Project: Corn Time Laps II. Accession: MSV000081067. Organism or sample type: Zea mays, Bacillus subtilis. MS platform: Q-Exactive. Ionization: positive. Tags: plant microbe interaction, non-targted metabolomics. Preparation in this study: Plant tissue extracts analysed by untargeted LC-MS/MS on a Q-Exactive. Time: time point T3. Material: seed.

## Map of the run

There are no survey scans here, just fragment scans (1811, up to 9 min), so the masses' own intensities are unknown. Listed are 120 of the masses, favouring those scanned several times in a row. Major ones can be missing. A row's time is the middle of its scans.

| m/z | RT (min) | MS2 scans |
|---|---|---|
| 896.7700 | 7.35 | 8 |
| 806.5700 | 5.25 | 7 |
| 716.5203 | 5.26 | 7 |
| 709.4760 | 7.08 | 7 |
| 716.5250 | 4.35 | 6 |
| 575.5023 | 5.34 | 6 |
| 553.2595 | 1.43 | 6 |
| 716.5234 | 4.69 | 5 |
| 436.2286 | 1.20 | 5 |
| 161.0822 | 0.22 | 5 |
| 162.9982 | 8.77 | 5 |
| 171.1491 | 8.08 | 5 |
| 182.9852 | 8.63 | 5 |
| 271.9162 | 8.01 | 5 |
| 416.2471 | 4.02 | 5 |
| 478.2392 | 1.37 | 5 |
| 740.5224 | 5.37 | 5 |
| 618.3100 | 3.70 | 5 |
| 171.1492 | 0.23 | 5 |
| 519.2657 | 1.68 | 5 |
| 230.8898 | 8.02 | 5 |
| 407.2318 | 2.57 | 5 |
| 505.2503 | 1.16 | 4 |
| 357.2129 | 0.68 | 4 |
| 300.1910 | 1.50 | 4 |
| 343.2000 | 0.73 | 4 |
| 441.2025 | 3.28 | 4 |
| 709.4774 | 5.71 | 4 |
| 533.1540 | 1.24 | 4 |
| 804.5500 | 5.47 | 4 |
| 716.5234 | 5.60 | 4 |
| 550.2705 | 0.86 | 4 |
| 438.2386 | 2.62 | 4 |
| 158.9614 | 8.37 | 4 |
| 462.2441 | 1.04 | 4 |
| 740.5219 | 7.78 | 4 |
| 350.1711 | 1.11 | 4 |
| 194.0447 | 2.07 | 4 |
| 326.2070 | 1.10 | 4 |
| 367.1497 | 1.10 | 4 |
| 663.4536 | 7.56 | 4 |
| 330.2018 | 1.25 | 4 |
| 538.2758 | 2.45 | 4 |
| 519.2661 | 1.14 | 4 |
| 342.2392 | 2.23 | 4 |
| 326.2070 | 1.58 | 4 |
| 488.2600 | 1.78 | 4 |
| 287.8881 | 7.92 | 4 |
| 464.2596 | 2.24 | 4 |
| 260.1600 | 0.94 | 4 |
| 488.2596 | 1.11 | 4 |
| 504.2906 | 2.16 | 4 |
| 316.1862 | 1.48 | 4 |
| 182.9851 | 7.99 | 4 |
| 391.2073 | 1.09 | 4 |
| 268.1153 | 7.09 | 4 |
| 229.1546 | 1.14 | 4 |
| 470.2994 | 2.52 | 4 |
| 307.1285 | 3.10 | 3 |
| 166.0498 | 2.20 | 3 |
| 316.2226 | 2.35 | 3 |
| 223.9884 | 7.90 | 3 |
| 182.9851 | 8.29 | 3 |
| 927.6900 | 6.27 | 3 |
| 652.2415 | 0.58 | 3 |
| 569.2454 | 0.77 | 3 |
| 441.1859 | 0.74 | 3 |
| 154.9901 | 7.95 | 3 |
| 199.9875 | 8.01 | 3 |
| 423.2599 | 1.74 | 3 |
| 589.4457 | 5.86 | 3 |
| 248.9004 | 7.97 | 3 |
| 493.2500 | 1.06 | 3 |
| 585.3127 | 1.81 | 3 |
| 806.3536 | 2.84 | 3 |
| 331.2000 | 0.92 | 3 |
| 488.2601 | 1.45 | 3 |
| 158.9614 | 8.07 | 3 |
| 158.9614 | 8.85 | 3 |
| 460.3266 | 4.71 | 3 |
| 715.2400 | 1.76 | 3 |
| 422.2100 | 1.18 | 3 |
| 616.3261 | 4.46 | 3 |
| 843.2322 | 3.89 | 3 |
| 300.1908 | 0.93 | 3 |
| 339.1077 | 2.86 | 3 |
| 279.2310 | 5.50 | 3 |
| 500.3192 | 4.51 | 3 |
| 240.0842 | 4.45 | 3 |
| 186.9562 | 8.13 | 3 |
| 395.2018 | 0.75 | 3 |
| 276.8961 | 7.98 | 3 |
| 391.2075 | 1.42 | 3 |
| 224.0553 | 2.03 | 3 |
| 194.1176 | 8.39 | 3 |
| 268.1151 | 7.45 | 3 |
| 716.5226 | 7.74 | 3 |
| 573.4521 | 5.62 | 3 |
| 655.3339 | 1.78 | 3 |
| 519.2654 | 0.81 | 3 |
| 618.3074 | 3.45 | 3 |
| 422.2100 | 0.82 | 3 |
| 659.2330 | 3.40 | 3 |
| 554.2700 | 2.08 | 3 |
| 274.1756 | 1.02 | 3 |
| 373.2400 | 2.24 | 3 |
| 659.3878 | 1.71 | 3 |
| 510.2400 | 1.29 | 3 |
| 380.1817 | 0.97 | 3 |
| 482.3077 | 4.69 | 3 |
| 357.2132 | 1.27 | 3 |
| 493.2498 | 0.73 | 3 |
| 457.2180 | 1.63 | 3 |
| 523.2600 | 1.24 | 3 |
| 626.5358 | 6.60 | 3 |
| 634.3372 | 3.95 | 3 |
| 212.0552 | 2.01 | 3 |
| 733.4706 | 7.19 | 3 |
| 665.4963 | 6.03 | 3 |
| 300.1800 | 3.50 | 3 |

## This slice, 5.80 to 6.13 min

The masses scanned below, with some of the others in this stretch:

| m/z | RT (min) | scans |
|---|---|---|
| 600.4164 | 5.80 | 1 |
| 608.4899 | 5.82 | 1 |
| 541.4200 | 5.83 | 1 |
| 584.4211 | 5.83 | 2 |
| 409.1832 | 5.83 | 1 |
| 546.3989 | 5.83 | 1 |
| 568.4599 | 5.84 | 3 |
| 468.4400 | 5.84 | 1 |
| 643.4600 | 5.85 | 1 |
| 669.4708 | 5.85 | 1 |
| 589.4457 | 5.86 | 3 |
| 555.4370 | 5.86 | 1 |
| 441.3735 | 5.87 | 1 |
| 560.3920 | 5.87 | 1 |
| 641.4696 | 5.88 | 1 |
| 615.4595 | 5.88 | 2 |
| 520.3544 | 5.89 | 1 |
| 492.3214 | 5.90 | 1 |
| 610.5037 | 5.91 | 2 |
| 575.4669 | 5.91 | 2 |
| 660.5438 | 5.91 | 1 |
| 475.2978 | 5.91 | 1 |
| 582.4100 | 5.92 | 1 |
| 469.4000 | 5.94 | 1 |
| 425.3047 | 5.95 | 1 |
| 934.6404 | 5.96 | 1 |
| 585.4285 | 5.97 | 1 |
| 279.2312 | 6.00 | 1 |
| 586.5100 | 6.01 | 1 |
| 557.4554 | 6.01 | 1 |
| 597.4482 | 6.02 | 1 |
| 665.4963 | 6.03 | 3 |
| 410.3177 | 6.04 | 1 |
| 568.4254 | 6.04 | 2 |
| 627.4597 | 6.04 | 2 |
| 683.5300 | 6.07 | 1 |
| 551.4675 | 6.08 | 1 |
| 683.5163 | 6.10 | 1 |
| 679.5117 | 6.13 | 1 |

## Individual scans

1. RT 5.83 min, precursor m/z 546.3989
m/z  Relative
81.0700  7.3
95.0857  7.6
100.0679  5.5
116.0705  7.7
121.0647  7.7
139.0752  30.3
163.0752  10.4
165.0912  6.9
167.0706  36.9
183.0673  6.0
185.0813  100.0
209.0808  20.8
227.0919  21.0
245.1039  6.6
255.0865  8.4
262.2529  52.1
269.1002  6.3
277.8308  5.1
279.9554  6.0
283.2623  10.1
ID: Formula candidates: C29H56NO8+, score 0.66. If C29H56NO8+: fragment formulas: 283.2623 C18H35O2+, 262.2529 C18H32N+, 255.0865 C12H15O6+, 227.0919 C11H15O5+, 209.0808 C11H13O4+, 185.0813 C9H13O4+, 167.0706 C9H11O3+, 165.0912 C10H13O2+, 163.0752 C10H11O2+, 139.0752 C8H11O2+, 121.0647 C8H9O+, 95.0857 C7H11+, 81.0700 C6H9+.

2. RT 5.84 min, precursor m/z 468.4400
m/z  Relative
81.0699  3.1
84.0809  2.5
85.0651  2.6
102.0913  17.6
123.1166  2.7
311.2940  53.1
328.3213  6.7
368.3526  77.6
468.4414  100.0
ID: [M+H]+ of C29H57NO3; probably CCCCCCCCCCCCCCCCCC(=O)OCCN1C(C)(C)CC(O)CC1(C)C or a near isomer. Estimated probability 0.71. Likely class: Fatty Acyls.
Peak assignments: 468.4414 = precursor; 368.3526 = C23H46NO2+ (C6H12O lost); 328.3213 = C20H42NO2+ (C9H16O lost); 311.2940 = C20H39O2+ (C9H19NO lost); 102.0913 = C5H12NO+

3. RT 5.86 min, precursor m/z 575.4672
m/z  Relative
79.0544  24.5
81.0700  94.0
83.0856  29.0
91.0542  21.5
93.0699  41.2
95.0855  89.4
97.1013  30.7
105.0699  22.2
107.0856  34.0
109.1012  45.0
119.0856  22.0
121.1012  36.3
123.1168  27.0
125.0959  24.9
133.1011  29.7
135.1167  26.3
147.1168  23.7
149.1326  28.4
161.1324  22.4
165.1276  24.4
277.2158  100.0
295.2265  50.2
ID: Ion formula probably C36H63O5+. Estimated probability 0.78.
Peak assignments: 295.2265 = C18H31O3+; 277.2158 = C18H29O2+; 165.1276 = C11H17O+; 161.1324 = C12H17+; 149.1326 = C11H17+; 147.1168 = C11H15+; 135.1167 = C10H15+; 133.1011 = C10H13+; 125.0959 = C8H13O+; 123.1168 = C9H15+; 121.1012 = C9H13+; 119.0856 = C9H11+; 109.1012 = C8H13+; 107.0856 = C8H11+; 105.0699 = C8H9+; 97.1013 = C7H13+; 95.0855 = C7H11+; 93.0699 = C7H9+; 91.0542 = C7H7+; 83.0856 = C6H11+; 81.0700 = C6H9+; 79.0544 = C6H7+

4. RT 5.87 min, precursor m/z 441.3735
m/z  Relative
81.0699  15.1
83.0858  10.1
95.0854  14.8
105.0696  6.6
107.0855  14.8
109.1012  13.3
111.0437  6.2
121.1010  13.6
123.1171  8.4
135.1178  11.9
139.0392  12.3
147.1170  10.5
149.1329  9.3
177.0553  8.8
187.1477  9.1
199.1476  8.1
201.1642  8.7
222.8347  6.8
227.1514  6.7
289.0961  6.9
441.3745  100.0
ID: Composition C30H49O2+; not identified further. Estimated probability 0.96.
Chance of each structure: Ganodermadiol, CC(=CCCC(C)C1CCC2(C)C3=CCC4C(C)(CCC(O)C4(C)C)C3=CCC12C)CO as [M+H]+: 25%; Protopanaxatriol, CC(C)=CCCC(C)(O)C1CCC2(C)C1C(O)CC1C3(C)CCC(O)C(C)(C)C3C(O)CC12C as [M+H-2H2O]+: 4%; 4,4-dimethyl-14a-formyl-5a-cholesta-8,24-dien-3b-ol, CC(C)=CCCC(C)C1CCC2(C=O)C3=C(CCC12C)C1(C)CCC(O)C(C)(C)C1CC3 as [M+H]+: 3%; other: 68%
Peak assignments: 441.3745 = precursor; 201.1642 = C15H21+; 199.1476 = C15H19+; 187.1477 = C14H19+; 149.1329 = C11H17+; 147.1170 = C11H15+; 123.1171 = C9H15+; 121.1010 = C9H13+; 111.0437 = C6H7O2+; 109.1012 = C8H13+; 107.0855 = C8H11+; 105.0696 = C8H9+; 95.0854 = C7H11+; 83.0858 = C6H11+; 81.0699 = C6H9+

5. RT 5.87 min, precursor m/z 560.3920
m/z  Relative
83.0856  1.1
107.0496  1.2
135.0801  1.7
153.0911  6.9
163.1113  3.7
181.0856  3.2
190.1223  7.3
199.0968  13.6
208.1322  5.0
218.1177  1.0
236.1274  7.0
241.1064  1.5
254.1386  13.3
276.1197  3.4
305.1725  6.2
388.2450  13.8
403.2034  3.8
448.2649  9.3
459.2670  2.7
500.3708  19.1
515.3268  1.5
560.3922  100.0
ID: Likely formula C31H55NO6 ([M+Na]+, ion C31H55NNaO6+). Another ion of the same compound would help confirm this. Estimated probability 0.72.
Peak assignments: 560.3922 = precursor; 500.3708 = C29H51NNaO4+ (C2H4O2 lost); 448.2649 = C23H39NNaO6+ (C8H16 lost); 388.2450 = C21H35NNaO4+ (C10H20O2 lost); 305.1725 = C16H26NaO4+; 276.1197 = C13H19NNaO4+; 254.1386 = C13H20NO4+; 241.1064 = C12H17O5+; 236.1274 = C13H18NO3+; 218.1177 = C13H16NO2+; 208.1322 = C12H18NO2+; 199.0968 = C10H15O4+; 190.1223 = C12H16NO+; 181.0856 = C10H13O3+; 163.1113 = C11H15O+; 153.0911 = C9H13O2+; 135.0801 = C9H11O+; 107.0496 = C7H7O+; 83.0856 = C6H11+

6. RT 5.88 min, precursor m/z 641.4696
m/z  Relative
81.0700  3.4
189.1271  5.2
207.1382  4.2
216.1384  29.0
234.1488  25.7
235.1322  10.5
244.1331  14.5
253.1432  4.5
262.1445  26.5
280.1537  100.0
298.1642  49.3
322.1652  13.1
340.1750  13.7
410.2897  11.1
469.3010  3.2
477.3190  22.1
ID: Ion formula probably C35H65N2O8+. Estimated probability 0.67.
Peak assignments: 477.3190 = C23H45N2O8+ (C12H20 lost); 410.2897 = C23H40NO5+; 340.1750 = C17H26NO6+; 322.1652 = C17H24NO5+; 298.1642 = C15H24NO5+; 280.1537 = C15H22NO4+; 262.1445 = C15H20NO3+; 253.1432 = C14H21O4+; 244.1331 = C15H18NO2+; 235.1322 = C14H19O3+; 234.1488 = C14H20NO2+; 216.1384 = C14H18NO+; 207.1382 = C13H19O2+; 189.1271 = C13H17O+

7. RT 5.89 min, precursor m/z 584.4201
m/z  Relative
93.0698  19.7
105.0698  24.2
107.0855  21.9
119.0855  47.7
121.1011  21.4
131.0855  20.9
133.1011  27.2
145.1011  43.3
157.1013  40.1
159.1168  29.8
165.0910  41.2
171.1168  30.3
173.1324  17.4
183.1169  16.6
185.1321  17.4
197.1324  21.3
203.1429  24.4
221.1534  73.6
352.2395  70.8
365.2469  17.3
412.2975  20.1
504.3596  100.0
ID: Formula candidates: C38H54N3O2+, score 0.12. Low-mass fragments fit 173.1324 C13H17+, 171.1168 C13H15+, 159.1168 C12H15+, 157.1013 C12H13+, 145.1011 C11H13+, 133.1011 C10H13+, 131.0855 C10H11+, 121.1011 C9H13+, 119.0855 C9H11+, 107.0855 C8H11+, 105.0698 C8H9+, 93.0698 C7H9+.

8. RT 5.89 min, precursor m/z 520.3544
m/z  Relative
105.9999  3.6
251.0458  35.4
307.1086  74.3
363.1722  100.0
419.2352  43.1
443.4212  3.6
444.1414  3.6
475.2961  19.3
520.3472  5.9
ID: [M+NH4]+ of C30H47O4P; best candidate, uncertain: bis(2,4-ditert-butylphenyl) ethyl phosphate, CCOP(=O)(Oc1ccc(C(C)(C)C)cc1C(C)(C)C)Oc1ccc(C(C)(C)C)cc1C(C)(C)C. Estimated probability 0.65.
Chance of each structure for C30H47O4P [M+NH4]+: bis(2,4-ditert-butylphenyl) ethyl phosphate, CCOP(=O)(Oc1ccc(C(C)(C)C)cc1C(C)(C)C)Oc1ccc(C(C)(C)C)cc1C(C)(C)C: 65%; other: 35%
Peak assignments: 475.2961 = C28H44O4P+ (C2H7N lost); 419.2352 = C24H36O4P+ (C6H15N lost); 363.1722 = C20H28O4P+ (C10H23N lost); 307.1086 = C16H20O4P+; 251.0458 = C12H12O4P+

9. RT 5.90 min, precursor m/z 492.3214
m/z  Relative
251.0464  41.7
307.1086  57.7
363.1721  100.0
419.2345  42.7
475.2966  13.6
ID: [M+NH4]+ of C28H43O4P; best candidate, uncertain: bis(2,4-ditert-butylphenyl) hydrogen phosphate, CC(C)(C)c1ccc(OP(=O)(O)Oc2ccc(C(C)(C)C)cc2C(C)(C)C)c(C(C)(C)C)c1. Estimated probability 0.64. Likely class: Organic phosphoric acids and derivatives.
Chance of each structure for C28H43O4P [M+NH4]+: bis(2,4-ditert-butylphenyl) hydrogen phosphate, CC(C)(C)c1ccc(OP(=O)(O)Oc2ccc(C(C)(C)C)cc2C(C)(C)C)c(C(C)(C)C)c1: 64%; bis(2,6-ditert-butylphenyl) hydrogen phosphate, CC(C)(C)c1cccc(C(C)(C)C)c1OP(=O)(O)Oc1c(C(C)(C)C)cccc1C(C)(C)C: 4%; bis(3,5-ditert-butylphenyl) hydrogen phosphate, CC(C)(C)c1cc(OP(=O)(O)Oc2cc(C(C)(C)C)cc(C(C)(C)C)c2)cc(C(C)(C)C)c1: 3%; other: 29%
Peak assignments: 475.2966 = C28H44O4P+ (NH3 lost); 419.2345 = C24H36O4P+ (C4H11N lost); 363.1721 = C20H28O4P+ (C8H19N lost); 307.1086 = C16H20O4P+ (C12H27N lost); 251.0464 = C12H12O4P+

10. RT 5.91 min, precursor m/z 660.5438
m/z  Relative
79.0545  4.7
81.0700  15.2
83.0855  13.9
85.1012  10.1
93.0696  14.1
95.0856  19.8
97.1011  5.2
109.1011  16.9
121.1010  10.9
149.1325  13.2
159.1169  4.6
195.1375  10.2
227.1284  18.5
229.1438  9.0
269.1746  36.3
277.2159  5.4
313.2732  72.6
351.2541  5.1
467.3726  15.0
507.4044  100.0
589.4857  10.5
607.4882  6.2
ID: Likely formula C37H70O8 ([M+NH4]+, ion C37H74NO8+). This scan alone may not settle the call. Estimated probability 0.85.
Peak assignments: 589.4857 = C37H65O5+; 351.2541 = C21H35O4+; 313.2732 = C19H37O3+; 277.2159 = C18H29O2+; 269.1746 = C15H25O4+; 229.1438 = C12H21O4+; 227.1284 = C12H19O4+; 195.1375 = C12H19O2+; 159.1169 = C12H15+; 149.1325 = C11H17+; 121.1010 = C9H13+; 109.1011 = C8H13+; 97.1011 = C7H13+; 95.0856 = C7H11+; 93.0696 = C7H9+; 85.1012 = C6H13+; 83.0855 = C6H11+; 81.0700 = C6H9+; 79.0545 = C6H7+

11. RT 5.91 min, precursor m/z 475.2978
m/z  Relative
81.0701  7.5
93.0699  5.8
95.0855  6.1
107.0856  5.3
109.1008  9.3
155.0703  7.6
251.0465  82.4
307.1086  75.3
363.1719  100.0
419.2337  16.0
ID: [M+H]+ of C28H43O4P; best candidate, uncertain: bis(2,4-ditert-butylphenyl) hydrogen phosphate, CC(C)(C)c1ccc(OP(=O)(O)Oc2ccc(C(C)(C)C)cc2C(C)(C)C)c(C(C)(C)C)c1. Estimated probability 0.57. Likely class: Organic phosphoric acids and derivatives.
Chance of each structure for C28H43O4P [M+H]+: bis(2,4-ditert-butylphenyl) hydrogen phosphate, CC(C)(C)c1ccc(OP(=O)(O)Oc2ccc(C(C)(C)C)cc2C(C)(C)C)c(C(C)(C)C)c1: 57%; other: 43%
Peak assignments: 419.2337 = C24H36O4P+ (C4H8 lost); 363.1719 = C20H28O4P+ (C8H16 lost); 307.1086 = C16H20O4P+ (C12H24 lost); 251.0465 = C12H12O4P+; 109.1008 = C8H13+; 107.0856 = C8H11+; 95.0855 = C7H11+; 93.0699 = C7H9+; 81.0701 = C6H9+

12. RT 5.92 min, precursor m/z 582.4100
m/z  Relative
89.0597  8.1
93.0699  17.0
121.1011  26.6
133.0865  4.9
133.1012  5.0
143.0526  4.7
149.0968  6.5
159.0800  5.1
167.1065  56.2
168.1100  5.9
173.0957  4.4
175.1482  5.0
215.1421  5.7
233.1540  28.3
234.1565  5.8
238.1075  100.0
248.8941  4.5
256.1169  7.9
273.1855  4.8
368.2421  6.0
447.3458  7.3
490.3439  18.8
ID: Formula candidates: C31H56N3O7+, score 0.41. Low-mass fragments fit 149.0968 C10H13O+, 121.1011 C9H13+, 93.0699 C7H9+, 89.0597 C4H9O2+.

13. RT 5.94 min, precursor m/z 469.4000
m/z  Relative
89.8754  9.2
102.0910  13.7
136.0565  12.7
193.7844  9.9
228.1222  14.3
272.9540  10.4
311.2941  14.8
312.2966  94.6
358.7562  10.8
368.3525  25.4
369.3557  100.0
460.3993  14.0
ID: Ion formula probably C27H53N2O4+. Another ion of the same compound would help confirm this.

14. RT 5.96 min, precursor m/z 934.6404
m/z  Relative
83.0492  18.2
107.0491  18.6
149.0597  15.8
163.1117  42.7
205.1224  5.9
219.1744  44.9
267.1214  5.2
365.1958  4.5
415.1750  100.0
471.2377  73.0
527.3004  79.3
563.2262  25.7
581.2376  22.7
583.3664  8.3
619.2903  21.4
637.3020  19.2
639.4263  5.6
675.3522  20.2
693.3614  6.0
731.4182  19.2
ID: Likely CC(C)(C)c1cc(CCC(=O)OCC(CO)(COC(=O)CCc2cc(C(C)(C)C)c(O)c(C(C)(C)C)c2)COC(=O)CCc2cc(C(C)(C)C)c(O)c(C(C)(C)C)c2)cc(C(C)(C)C)c1O (C56H84O10, [M+NH4]+). Estimated probability 0.75.
Chance of each structure for C56H84O10 [M+NH4]+: CC(C)(C)c1cc(CCC(=O)OCC(CO)(COC(=O)CCc2cc(C(C)(C)C)c(O)c(C(C)(C)C)c2)COC(=O)CCc2cc(C(C)(C)C)c(O)c(C(C)(C)C)c2)cc(C(C)(C)C)c1O: 75%; other: 25%
Peak assignments: 693.3614 = C40H53O10+; 639.4263 = C39H59O7+; 637.3020 = C36H45O10+; 581.2376 = C32H37O10+; 527.3004 = C31H43O7+; 471.2377 = C27H35O7+; 415.1750 = C23H27O7+; 365.1958 = C20H29O6+; 267.1214 = C14H19O5+; 219.1744 = C15H23O+ from *Cc1cc(C(C)(C)C)c(O)c(C(C)(C)C)c1; 205.1224 = C13H17O2+; 163.1117 = C11H15O+; 149.0597 = C9H9O2+; 107.0491 = C7H7O+ hydroxybenzyl; 83.0492 = C5H7O+

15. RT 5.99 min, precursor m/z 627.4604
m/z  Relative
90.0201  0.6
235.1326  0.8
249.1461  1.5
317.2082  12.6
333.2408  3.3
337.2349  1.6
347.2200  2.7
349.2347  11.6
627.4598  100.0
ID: Formula candidates: C37H64NaO6+, score 0.09.

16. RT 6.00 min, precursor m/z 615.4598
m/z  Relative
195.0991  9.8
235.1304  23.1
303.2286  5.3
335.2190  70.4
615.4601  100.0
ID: Ion formula probably C36H64NaO6+. Estimated probability 0.74.
Peak assignments: 615.4601 = precursor; 335.2190 = C18H32NaO4+; 303.2286 = C18H32NaO2+; 235.1304 = C12H20NaO3+; 195.0991 = C9H16NaO3+

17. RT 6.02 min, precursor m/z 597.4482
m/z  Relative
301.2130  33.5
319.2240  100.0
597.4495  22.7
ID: Ion formula probably C36H62NaO5+. This scan alone may not settle the call. Estimated probability 0.70.
Peak assignments: 597.4495 = precursor; 319.2240 = C18H32NaO3+; 301.2130 = C18H30NaO2+

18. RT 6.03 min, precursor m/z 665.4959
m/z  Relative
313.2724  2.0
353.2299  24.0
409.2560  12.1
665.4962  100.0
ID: Ion formula probably C37H70NaO8+. Estimated probability 0.77.
Peak assignments: 665.4962 = precursor; 409.2560 = C21H38NaO6+; 353.2299 = C18H34NaO5+; 313.2724 = C19H37O3+

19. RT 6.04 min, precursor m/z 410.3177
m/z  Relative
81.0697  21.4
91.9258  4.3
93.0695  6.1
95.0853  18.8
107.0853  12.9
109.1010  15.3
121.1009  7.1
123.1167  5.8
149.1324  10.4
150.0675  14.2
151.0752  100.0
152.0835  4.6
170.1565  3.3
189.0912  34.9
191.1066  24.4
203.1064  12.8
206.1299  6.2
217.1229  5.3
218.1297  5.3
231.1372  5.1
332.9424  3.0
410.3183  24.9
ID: Level 3: related to the [M]+ ion of delta-Tocotrienol, CC(C)=CCCC(C)=CCCC(C)=CCCC1(C)CCc2cc(O)cc(C)c2O1, with +CH2 (+14.0157 Da). That gives C28H42O2+. Probably one more CH2 (methylated form or homolog); the site is not known. The link is tentative.
Peak assignments: 410.3183 = precursor; 217.1229 = C14H17O2+ (C14H25 lost); 203.1064 = C13H15O2+; 191.1066 = C12H15O2+; 189.0912 = C12H13O2+; 151.0752 = C9H11O2+; 149.1324 = C11H17+; 123.1167 = C9H15+; 121.1009 = C9H13+; 109.1010 = C8H13+; 107.0853 = C8H11+; 95.0853 = C7H11+; 93.0695 = C7H9+; 81.0697 = C6H9+

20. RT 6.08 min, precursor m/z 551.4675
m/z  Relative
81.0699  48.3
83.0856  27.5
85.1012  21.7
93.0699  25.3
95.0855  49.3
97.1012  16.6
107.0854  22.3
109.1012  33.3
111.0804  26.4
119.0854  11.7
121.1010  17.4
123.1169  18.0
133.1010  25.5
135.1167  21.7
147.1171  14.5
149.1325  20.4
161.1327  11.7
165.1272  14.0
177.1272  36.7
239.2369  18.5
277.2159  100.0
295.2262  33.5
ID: Ion formula probably C34H63O5+. Estimated probability 0.68.
Peak assignments: 295.2262 = C18H31O3+; 277.2159 = C18H29O2+; 239.2369 = C16H31O+; 177.1272 = C12H17O+; 165.1272 = C11H17O+; 161.1327 = C12H17+; 149.1325 = C11H17+; 147.1171 = C11H15+; 135.1167 = C10H15+; 133.1010 = C10H13+; 123.1169 = C9H15+; 121.1010 = C9H13+; 119.0854 = C9H11+; 111.0804 = C7H11O+; 109.1012 = C8H13+; 107.0854 = C8H11+; 97.1012 = C7H13+; 95.0855 = C7H11+; 93.0699 = C7H9+; 85.1012 = C6H13+; 83.0856 = C6H11+; 81.0699 = C6H9+

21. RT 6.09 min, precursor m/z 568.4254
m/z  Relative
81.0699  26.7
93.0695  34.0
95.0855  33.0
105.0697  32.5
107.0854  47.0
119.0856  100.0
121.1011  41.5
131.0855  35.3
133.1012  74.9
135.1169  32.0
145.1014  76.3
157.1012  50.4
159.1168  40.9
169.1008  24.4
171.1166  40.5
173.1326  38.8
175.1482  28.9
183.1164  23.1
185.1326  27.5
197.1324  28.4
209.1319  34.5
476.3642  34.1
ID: Formula candidates: C38H54N3O+, score 0.13. Low-mass fragments fit 173.1326 C13H17+, 171.1166 C13H15+, 169.1008 C13H13+, 159.1168 C12H15+, 157.1012 C12H13+, 145.1014 C11H13+, 135.1169 C10H15+, 133.1012 C10H13+, 131.0855 C10H11+, 121.1011 C9H13+, 119.0856 C9H11+, 107.0854 C8H11+, 105.0697 C8H9+, 95.0855 C7H11+, 93.0695 C7H9+, 81.0699 C6H9+.

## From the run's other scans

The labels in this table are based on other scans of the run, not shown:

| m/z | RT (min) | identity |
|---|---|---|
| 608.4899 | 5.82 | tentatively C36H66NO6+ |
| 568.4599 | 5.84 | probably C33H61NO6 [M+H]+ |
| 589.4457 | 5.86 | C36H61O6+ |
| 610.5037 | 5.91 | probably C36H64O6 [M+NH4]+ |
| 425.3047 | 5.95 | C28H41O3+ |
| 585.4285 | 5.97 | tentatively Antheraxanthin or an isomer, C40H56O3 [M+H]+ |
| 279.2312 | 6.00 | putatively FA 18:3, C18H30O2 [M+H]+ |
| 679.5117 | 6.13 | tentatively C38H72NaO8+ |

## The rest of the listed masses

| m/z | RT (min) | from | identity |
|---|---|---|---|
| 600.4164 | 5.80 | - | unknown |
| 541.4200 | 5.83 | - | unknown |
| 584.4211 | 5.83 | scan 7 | unknown |
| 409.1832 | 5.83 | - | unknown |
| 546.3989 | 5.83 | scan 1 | unknown |
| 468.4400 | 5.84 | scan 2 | likely CCCCCCCCCCCCCCCCCC(=O)OCCN1C(C)(C)CC(O)CC1(C)C or an isomer, C29H57NO3 [M+H]+, usually a lab contaminant |
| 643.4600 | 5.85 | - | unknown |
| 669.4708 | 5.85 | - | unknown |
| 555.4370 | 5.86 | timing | probably [M+NH4]+ of the molecule that gives 560.3920 (C31H55NO6) |
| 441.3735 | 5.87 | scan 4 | C30H49O2+ |
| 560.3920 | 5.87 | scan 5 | probably C31H55NO6 [M+Na]+ |
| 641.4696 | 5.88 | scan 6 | tentatively C35H65N2O8+ |
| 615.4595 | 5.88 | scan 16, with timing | probably [M+Na]+ of the molecule that gives 610.5037 (C36H64O6) |
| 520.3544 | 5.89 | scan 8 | tentatively bis(2,4-ditert-butylphenyl) ethyl phosphate, C30H47O4P [M+NH4]+, usually a lab contaminant |
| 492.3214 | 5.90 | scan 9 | tentatively bis(2,4-ditert-butylphenyl) hydrogen phosphate, C28H43O4P [M+NH4]+, usually a lab contaminant |
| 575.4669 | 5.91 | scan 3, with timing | probably [M+H-H2O]+ of the molecule that gives 610.5037 (C36H64O6) |
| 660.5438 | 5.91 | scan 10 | probably C37H70O8 [M+NH4]+ |
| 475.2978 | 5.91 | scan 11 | tentatively bis(2,4-ditert-butylphenyl) hydrogen phosphate, C28H43O4P [M+H]+, usually a lab contaminant |
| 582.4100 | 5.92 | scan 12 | unknown |
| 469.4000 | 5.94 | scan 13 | tentatively C27H53N2O4+ |
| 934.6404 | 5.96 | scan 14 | likely CC(C)(C)c1cc(CCC(=O)OCC(CO)(COC(=O)CCc2cc(C(C)(C)C)c(O)c(C(C)(C)C)c2)COC(=O)CCc2cc(C(C)(C)C)c(O)c(C(C)(C)C)c2)cc(C(C)(C)C)c1O, C56H84O10 [M+NH4]+, usually a lab contaminant |
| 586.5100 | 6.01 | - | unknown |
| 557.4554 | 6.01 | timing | probably [2M+H]+ of the molecule that gives 279.2312 (putatively FA 18:3) |
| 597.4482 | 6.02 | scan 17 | tentatively C36H62NaO5+ |
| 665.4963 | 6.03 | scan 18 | tentatively C37H70NaO8+ |
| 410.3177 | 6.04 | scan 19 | C28H42O2+ |
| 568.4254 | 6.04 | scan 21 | unknown |
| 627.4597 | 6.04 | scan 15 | unknown |
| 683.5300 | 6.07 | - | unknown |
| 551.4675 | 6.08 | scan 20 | tentatively C34H63O5+ |
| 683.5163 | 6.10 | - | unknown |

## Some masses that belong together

- At 5.87 min, 2 masses probably come from one molecule, C31H55NO6: 560.3920 [M+Na]+ and 555.4370 [M+NH4]+.
- At 5.91 min, 3 masses probably come from one molecule, C36H64O6: 610.5037 [M+NH4]+, 615.4595 [M+Na]+ and 575.4669 [M+H-H2O]+.
- At 6.00 min, 2 masses probably come from one molecule, putatively FA 18:3 (C18H30O2): 279.2312 [M+H]+ and 557.4554 [2M+H]+.